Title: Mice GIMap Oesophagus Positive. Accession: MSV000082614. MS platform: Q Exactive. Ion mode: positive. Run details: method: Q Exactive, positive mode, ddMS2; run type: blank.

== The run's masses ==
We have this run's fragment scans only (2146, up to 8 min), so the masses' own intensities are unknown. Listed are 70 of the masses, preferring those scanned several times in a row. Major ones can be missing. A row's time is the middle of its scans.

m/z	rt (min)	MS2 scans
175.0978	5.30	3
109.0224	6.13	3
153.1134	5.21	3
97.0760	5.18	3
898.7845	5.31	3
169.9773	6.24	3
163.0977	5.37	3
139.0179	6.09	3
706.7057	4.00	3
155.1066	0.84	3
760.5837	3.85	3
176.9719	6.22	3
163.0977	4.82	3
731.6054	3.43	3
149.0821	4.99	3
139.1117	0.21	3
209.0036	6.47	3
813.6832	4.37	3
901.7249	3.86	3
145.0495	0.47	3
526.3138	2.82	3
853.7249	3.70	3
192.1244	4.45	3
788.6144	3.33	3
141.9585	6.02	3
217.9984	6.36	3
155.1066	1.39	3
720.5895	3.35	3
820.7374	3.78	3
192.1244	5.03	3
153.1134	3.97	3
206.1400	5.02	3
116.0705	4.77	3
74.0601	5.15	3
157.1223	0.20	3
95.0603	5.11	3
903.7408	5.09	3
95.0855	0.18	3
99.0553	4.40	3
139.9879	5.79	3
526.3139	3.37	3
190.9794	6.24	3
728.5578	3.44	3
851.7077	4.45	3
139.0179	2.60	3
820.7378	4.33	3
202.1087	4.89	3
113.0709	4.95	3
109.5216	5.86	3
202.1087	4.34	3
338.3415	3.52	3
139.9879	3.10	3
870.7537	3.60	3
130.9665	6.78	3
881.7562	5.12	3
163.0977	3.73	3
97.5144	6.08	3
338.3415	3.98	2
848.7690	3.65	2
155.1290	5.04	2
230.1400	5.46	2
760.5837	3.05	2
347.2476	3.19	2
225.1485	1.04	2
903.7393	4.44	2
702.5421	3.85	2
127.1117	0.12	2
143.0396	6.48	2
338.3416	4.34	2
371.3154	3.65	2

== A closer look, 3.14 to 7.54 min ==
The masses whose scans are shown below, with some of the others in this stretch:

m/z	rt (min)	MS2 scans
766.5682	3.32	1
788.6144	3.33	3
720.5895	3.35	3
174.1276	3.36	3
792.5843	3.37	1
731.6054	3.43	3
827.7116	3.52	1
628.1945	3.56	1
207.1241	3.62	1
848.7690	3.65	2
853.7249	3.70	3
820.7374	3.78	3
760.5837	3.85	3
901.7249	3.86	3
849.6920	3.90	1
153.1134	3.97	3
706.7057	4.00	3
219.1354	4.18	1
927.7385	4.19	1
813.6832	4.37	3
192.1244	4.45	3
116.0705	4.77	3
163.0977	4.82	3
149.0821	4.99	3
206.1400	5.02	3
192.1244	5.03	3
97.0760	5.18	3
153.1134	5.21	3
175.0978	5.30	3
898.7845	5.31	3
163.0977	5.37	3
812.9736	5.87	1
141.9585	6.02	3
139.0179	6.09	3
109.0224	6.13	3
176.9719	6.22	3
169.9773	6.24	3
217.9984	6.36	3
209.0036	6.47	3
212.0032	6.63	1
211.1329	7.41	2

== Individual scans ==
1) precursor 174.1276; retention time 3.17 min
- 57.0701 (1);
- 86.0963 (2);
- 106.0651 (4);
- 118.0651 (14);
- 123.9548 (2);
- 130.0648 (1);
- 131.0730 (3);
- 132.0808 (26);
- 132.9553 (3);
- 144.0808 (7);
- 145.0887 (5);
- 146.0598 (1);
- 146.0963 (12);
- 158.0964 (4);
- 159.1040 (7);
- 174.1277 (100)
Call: Likely 2,2,4-Trimethyl-1,2-dihydroquinoline, CC1=CC(C)(C)Nc2ccccc21 (C12H15N, [M+H]+). (p = 0.85). Likely class: Quinolines and derivatives.
Structure candidates for C12H15N [M+H]+, most likely first: 2,2,4-Trimethyl-1,2-dihydroquinoline, CC1=CC(C)(C)Nc2ccccc21, p=85%; not listed, p=15%
Assigned peaks: 57.0701 C4H9+ (C8H7N lost); 86.0963 C5H12N+ (C7H4 lost); 106.0651 C7H8N+ (C5H8 lost); 118.0651 C8H8N+ (C4H8 lost); 130.0648 C9H8N+ (C3H8 lost); 131.0730 C9H9N+•; 132.0808 C9H10N+ (C3H6 lost); 144.0808 C10H10N+ (C2H6 lost); 145.0887 C10H11N+•; 146.0963 C10H12N+ (C2H4 lost); 158.0964 C11H12N+ (CH4 lost); 159.1040 C11H13N+•; 174.1277 precursor

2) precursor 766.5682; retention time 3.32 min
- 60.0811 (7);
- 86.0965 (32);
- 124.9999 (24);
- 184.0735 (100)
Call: Small ions: 86.0965 C5H12N+, 60.0811 C3H10N+. Formula: undetermined. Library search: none.

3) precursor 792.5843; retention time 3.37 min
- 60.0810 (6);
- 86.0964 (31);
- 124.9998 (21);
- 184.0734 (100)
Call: Small ions: 86.0964 C5H12N+, 60.0810 C3H10N+. Formula: undetermined. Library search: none.

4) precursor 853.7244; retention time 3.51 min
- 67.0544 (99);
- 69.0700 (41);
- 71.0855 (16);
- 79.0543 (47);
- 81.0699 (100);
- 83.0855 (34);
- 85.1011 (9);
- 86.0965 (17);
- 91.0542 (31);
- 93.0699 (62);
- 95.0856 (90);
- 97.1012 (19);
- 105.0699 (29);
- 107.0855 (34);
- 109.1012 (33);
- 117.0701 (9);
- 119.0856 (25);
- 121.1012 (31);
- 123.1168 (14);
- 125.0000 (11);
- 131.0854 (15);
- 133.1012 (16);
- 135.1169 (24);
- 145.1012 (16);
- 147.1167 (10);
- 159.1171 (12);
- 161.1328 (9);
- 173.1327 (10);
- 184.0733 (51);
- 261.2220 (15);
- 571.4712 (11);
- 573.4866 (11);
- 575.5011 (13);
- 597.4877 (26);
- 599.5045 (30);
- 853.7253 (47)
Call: Small ions: 173.1327 C13H17+, 161.1328 C12H17+, 159.1171 C12H15+, 147.1167 C11H15+, 145.1012 C11H13+, 135.1169 C10H15+, 133.1012 C10H13+, 131.0854 C10H11+, 123.1168 C9H15+, 121.1012 C9H13+, 119.0856 C9H11+, 117.0701 C9H9+, 109.1012 C8H13+, 107.0855 C8H11+, 105.0699 C8H9+, 97.1012 C7H13+, 95.0856 C7H11+, 93.0699 C7H9+, 91.0542 C7H7+, 86.0965 C5H12N+, 85.1011 C6H13+, 83.0855 C6H11+, 81.0699 C6H9+, 79.0543 C6H7+, 71.0855 C5H11+, 69.0700 C5H9+, 67.0544 C5H7+. Commonly read as 91.0542 (benzyl or tropylium), though other structures fit. Formula: undetermined. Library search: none.

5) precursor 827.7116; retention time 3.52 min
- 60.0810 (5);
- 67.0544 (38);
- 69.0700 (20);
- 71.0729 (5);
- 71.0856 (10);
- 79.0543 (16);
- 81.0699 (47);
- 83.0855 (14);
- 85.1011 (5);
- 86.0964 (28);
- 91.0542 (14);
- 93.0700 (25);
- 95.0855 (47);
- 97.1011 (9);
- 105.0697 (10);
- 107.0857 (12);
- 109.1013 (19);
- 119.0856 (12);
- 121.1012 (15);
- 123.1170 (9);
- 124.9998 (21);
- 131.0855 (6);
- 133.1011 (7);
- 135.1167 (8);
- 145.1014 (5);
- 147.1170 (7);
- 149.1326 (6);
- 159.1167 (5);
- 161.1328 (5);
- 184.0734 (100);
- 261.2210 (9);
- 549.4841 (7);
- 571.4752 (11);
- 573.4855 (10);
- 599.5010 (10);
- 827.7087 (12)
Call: Small ions: 149.1326 C11H17+, 147.1170 C11H15+, 145.1014 C11H13+, 135.1167 C10H15+, 133.1011 C10H13+, 131.0855 C10H11+, 123.1170 C9H15+, 121.1012 C9H13+, 119.0856 C9H11+, 109.1013 C8H13+, 107.0857 C8H11+, 105.0697 C8H9+, 97.1011 C7H13+, 95.0855 C7H11+, 93.0700 C7H9+, 91.0542 C7H7+, 86.0964 C5H12N+, 85.1011 C6H13+, 83.0855 C6H11+, 81.0699 C6H9+, 79.0543 C6H7+, 71.0856 C5H11+, 69.0700 C5H9+, 67.0544 C5H7+, 60.0810 C3H10N+. Formula: undetermined. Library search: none.

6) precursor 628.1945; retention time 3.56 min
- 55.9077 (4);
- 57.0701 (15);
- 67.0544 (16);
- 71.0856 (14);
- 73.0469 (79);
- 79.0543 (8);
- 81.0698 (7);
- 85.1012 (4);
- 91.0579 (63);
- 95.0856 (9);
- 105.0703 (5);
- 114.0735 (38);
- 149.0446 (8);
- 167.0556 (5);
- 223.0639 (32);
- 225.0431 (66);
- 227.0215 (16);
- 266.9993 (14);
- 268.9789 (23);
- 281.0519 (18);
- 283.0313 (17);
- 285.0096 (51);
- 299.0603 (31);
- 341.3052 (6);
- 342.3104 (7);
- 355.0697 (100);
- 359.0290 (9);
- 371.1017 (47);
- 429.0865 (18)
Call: Small ions: 149.0446 C5H9O5+, 95.0856 C7H11+, 81.0698 C6H9+, 79.0543 C6H7+, 71.0856 C5H11+, 67.0544 C5H7+, 57.0701 C4H9+. Formula: undetermined. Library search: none.

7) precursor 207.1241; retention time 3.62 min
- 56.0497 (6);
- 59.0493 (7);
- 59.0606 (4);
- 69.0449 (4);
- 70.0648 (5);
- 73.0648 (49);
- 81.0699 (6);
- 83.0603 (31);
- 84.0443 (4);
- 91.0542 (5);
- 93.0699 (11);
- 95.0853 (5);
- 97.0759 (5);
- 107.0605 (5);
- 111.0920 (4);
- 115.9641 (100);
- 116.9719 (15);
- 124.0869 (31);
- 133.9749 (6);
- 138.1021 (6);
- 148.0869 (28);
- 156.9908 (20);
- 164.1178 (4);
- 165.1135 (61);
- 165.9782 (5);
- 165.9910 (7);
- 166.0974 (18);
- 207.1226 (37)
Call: Tentative composition C10H15N4O+. (p = 0.75).
Assigned peaks: 56.0497 C3H6N+ (C7H9N3O lost); 59.0493 C3H7O+ (C7H8N4 lost); 59.0606 C2H7N2+ (C8H8N2O lost); 69.0449 C3H5N2+ (C7H10N2O lost); 70.0648 C4H8N+ (C6H7N3O lost); 73.0648 C4H9O+ (C6H6N4 lost); 81.0699 C6H9+ (C4H6N4O lost); 83.0603 C4H7N2+ (C6H8N2O lost); 84.0443 C4H6NO+ (C6H9N3 lost); 91.0542 C7H7+ (C3H8N4O lost); 93.0699 C7H9+ (C3H6N4O lost); 95.0853 C7H11+ (C3H4N4O lost); 97.0759 C5H9N2+ (C5H6N2O lost); 107.0605 C6H7N2+ (C4H8N2O lost); 111.0920 C6H11N2+ (C4H4N2O lost); 124.0869 C6H10N3+ (C4H5NO lost); 138.1021 C7H12N3+ (C3H3NO lost); 148.0869 C8H10N3+ (C2H5NO lost); 164.1178 C9H14N3+ (HNCO lost); 165.1135 C8H13N4+ (C2H2O lost); 166.0974 C8H12N3O+ (C2H3N lost); 207.1226 precursor

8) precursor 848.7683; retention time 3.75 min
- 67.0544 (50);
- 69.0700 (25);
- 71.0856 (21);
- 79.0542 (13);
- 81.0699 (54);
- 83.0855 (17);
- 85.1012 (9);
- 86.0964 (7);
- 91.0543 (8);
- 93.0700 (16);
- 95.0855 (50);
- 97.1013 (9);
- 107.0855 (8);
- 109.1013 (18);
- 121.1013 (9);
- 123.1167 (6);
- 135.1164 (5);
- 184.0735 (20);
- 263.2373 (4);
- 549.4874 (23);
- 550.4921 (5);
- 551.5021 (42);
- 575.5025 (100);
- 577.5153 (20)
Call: triacylglycerol; TG 50:2; C53H98O6; [M+NH4]+. Only the total of carbons and double bonds is known.
Assigned peaks: 67.0544 C5H7+; 69.0700 C5H9+; 71.0856 C5H11+; 79.0542 C6H7+; 81.0699 C6H9+; 83.0855 C6H11+; 85.1012 C6H13+; 91.0543 C7H7+; 93.0700 C7H9+; 95.0855 C7H11+; 97.1013 C7H13+; 107.0855 C8H11+; 109.1013 C8H13+; 121.1013 C9H13+; 123.1167 C9H15+; 135.1164 C10H15+; 263.2373 C18H31O+; 549.4874 C35H65O4+; 551.5021 C35H67O4+; 575.5025 C37H67O4+

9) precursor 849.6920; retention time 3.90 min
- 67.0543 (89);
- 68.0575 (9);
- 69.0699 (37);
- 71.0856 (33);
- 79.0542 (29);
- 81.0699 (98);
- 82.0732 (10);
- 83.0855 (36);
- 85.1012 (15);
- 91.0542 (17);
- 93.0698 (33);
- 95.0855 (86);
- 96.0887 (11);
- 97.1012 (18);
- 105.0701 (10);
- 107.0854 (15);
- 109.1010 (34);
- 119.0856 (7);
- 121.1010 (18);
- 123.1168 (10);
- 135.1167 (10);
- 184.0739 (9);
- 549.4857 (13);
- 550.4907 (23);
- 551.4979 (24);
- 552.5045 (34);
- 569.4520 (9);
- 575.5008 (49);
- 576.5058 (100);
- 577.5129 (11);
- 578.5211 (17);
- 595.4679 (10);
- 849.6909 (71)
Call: The ion is C53H94NaO6+. (p = 0.91). Likely class: Glycerolipids. This scan alone may not settle the call.
Assigned peaks: 67.0543 C5H7+; 69.0699 C5H9+; 71.0856 C5H11+; 79.0542 C6H7+; 81.0699 C6H9+; 83.0855 C6H11+; 85.1012 C6H13+; 91.0542 C7H7+; 93.0698 C7H9+; 95.0855 C7H11+; 97.1012 C7H13+; 105.0701 C8H9+; 107.0854 C8H11+; 109.1010 C8H13+; 119.0856 C9H11+; 121.1010 C9H13+; 123.1168 C9H15+; 135.1167 C10H15+; 549.4857 C33H66NaO4+; 575.5008 C35H68NaO4+; 595.4679 C37H64NaO4+; 849.6909 precursor

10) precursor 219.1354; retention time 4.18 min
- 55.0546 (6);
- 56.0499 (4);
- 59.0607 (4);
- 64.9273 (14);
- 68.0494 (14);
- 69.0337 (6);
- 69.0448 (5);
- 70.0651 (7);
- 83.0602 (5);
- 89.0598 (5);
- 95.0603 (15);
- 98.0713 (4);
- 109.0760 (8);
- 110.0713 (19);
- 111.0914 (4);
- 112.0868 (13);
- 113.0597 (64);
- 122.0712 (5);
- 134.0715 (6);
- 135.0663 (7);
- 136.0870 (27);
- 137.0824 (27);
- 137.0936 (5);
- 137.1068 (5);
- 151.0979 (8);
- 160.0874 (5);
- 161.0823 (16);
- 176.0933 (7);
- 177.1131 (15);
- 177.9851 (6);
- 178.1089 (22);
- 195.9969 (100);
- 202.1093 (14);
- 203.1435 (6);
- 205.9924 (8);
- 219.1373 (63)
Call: Neutral losses: NH3 to 202.1093. Small ions: 161.0823 C8H9N4+, 151.0979 C7H11N4+, 137.0824 C6H9N4+, 136.0870 C7H10N3+, 135.0663 C6H7N4+, 134.0715 C7H8N3+, 122.0712 C6H8N3+, 113.0597 C6H9O2+, 112.0868 C5H10N3+, 110.0713 C5H8N3+, 83.0602 C4H7N2+, 70.0651 C4H8N+, 69.0448 C3H5N2+, 69.0337 C4H5O+, 68.0494 C4H6N+, 55.0546 C4H7+. Commonly read as 110.0713 (histidine immonium), though other structures fit. Formula: undetermined. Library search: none.

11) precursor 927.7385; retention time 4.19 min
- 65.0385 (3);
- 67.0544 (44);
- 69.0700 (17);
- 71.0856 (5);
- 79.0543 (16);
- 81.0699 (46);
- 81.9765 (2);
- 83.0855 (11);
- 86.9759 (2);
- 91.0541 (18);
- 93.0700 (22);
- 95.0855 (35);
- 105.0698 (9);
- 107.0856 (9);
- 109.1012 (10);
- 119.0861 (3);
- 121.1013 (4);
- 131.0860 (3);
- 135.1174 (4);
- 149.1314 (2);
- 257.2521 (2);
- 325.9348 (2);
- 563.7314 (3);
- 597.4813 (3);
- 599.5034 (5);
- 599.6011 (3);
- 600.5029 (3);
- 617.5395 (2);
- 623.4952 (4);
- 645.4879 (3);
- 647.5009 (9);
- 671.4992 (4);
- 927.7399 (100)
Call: Ion C59H100NaO6+, likely [M+Na]+ of C59H100O6; structure open. (p = 0.90). Likely class: Glycerolipids.
Assigned peaks: 65.0385 C5H5+; 67.0544 C5H7+; 69.0700 C5H9+; 71.0856 C5H11+; 79.0543 C6H7+; 81.0699 C6H9+; 83.0855 C6H11+; 91.0541 C7H7+; 93.0700 C7H9+; 95.0855 C7H11+; 105.0698 C8H9+; 107.0856 C8H11+; 109.1012 C8H13+; 119.0861 C9H11+; 121.1013 C9H13+; 131.0860 C10H11+; 135.1174 C10H15+; 599.5034 C39H67O4+; 645.4879 C43H65O4+; 647.5009 C41H68NaO4+; 671.4992 C43H68NaO4+; 927.7399 precursor

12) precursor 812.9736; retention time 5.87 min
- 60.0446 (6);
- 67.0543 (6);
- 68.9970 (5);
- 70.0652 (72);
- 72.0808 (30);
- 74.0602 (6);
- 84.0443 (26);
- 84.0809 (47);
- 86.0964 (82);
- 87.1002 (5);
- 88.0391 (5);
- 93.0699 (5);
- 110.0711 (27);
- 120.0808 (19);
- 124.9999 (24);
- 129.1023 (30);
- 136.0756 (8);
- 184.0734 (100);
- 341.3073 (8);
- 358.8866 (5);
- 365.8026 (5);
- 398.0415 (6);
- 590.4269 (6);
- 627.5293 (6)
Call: Small ions: 136.0756 C8H10NO+, 129.1023 C6H13N2O+, 120.0808 C8H10N+, 110.0711 C5H8N3+, 93.0699 C7H9+, 88.0391 C3H6NO2+, 86.0964 C5H12N+, 84.0809 C5H10N+, 84.0443 C4H6NO+, 74.0602 C3H8NO+, 72.0808 C4H10N+, 70.0652 C4H8N+, 67.0543 C5H7+, 60.0446 C2H6NO+. Commonly read as 120.0808 (phenylalanine immonium), 110.0711 (histidine immonium), 84.0809 (lysine or pipecolate immonium), though other structures fit. Formula: undetermined. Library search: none.

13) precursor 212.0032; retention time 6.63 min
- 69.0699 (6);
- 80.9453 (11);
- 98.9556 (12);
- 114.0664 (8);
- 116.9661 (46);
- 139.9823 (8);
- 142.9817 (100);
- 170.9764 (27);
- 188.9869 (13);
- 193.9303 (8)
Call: Formula: undetermined. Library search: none.

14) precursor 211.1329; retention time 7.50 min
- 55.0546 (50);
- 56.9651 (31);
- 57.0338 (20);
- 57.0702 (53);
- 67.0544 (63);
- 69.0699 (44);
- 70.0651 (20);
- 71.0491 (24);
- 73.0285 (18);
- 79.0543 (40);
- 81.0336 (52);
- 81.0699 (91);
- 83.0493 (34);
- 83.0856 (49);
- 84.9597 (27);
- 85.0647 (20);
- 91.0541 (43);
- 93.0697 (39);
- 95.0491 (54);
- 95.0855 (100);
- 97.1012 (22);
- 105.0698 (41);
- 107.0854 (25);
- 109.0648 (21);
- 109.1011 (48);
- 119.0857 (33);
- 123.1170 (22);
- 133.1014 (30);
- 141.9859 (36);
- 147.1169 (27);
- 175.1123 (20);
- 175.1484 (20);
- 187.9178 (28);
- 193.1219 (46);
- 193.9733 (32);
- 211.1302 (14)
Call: Neutral losses: H2O to 193.1219, 2 H2O to 175.1123, CH2O2 + H2O to 147.1169. Small ions: 147.1169 C11H15+, 133.1014 C10H13+, 123.1170 C9H15+, 119.0857 C9H11+, 109.1011 C8H13+, 109.0648 C7H9O+, 107.0854 C8H11+, 105.0698 C8H9+, 97.1012 C7H13+, 95.0855 C7H11+, 95.0491 C6H7O+, 93.0697 C7H9+, 91.0541 C7H7+, 85.0647 C5H9O+, 83.0856 C6H11+, 83.0493 C5H7O+, 81.0699 C6H9+, 81.0336 C5H5O+, 79.0543 C6H7+, 73.0285 C3H5O2+, 71.0491 C4H7O+, 69.0699 C5H9+, 67.0544 C5H7+, 57.0702 C4H9+, 57.0338 C3H5O+, 55.0546 C4H7+. Commonly read as 91.0541 (benzyl or tropylium), though other structures fit. Formula: undetermined. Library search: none.

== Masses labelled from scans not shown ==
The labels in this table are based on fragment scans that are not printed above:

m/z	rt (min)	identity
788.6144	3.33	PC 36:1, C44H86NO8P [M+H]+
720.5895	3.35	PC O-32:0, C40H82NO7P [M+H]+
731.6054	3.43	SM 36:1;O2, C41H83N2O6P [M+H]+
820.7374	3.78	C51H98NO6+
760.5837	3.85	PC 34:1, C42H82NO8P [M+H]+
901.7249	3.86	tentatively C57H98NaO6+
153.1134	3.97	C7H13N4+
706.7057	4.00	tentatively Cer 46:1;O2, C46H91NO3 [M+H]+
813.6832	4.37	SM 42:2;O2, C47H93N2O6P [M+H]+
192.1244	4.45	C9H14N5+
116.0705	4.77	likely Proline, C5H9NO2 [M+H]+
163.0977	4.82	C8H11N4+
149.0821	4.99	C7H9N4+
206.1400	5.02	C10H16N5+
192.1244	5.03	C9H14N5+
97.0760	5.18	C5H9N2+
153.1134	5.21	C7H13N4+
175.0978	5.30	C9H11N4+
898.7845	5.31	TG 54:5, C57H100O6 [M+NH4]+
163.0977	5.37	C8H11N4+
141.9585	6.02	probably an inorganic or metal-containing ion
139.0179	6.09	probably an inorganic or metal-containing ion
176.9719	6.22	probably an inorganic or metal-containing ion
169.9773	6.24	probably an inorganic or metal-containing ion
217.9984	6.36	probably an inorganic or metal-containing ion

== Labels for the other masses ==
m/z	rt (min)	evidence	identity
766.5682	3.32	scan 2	no label
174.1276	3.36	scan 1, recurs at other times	likely 2,2,4-Trimethyl-1,2-dihydroquinoline, C12H15N [M+H]+, usually a lab contaminant (perhaps background, or a peak's tail)
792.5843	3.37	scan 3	no label
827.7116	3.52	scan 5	no label
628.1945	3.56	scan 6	no label
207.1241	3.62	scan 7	tentatively C10H15N4O+
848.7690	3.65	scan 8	TG 50:2, C53H98O6 [M+NH4]+
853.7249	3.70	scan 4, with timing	probably [M+Na]+ of the molecule that gives 848.7690 (TG 50:2)
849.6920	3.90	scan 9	probably C53H94NaO6+
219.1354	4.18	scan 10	no label
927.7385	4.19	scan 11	probably C59H100O6 [M+Na]+
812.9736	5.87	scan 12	no label
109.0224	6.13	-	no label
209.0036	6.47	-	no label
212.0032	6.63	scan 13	no label
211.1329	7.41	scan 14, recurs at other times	no label (perhaps background, or a peak's tail)

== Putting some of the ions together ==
- At 3.65 min, 2 masses probably come from one molecule, TG 50:2 (C53H98O6): 848.7690 [M+NH4]+ and 853.7249 [M+Na]+.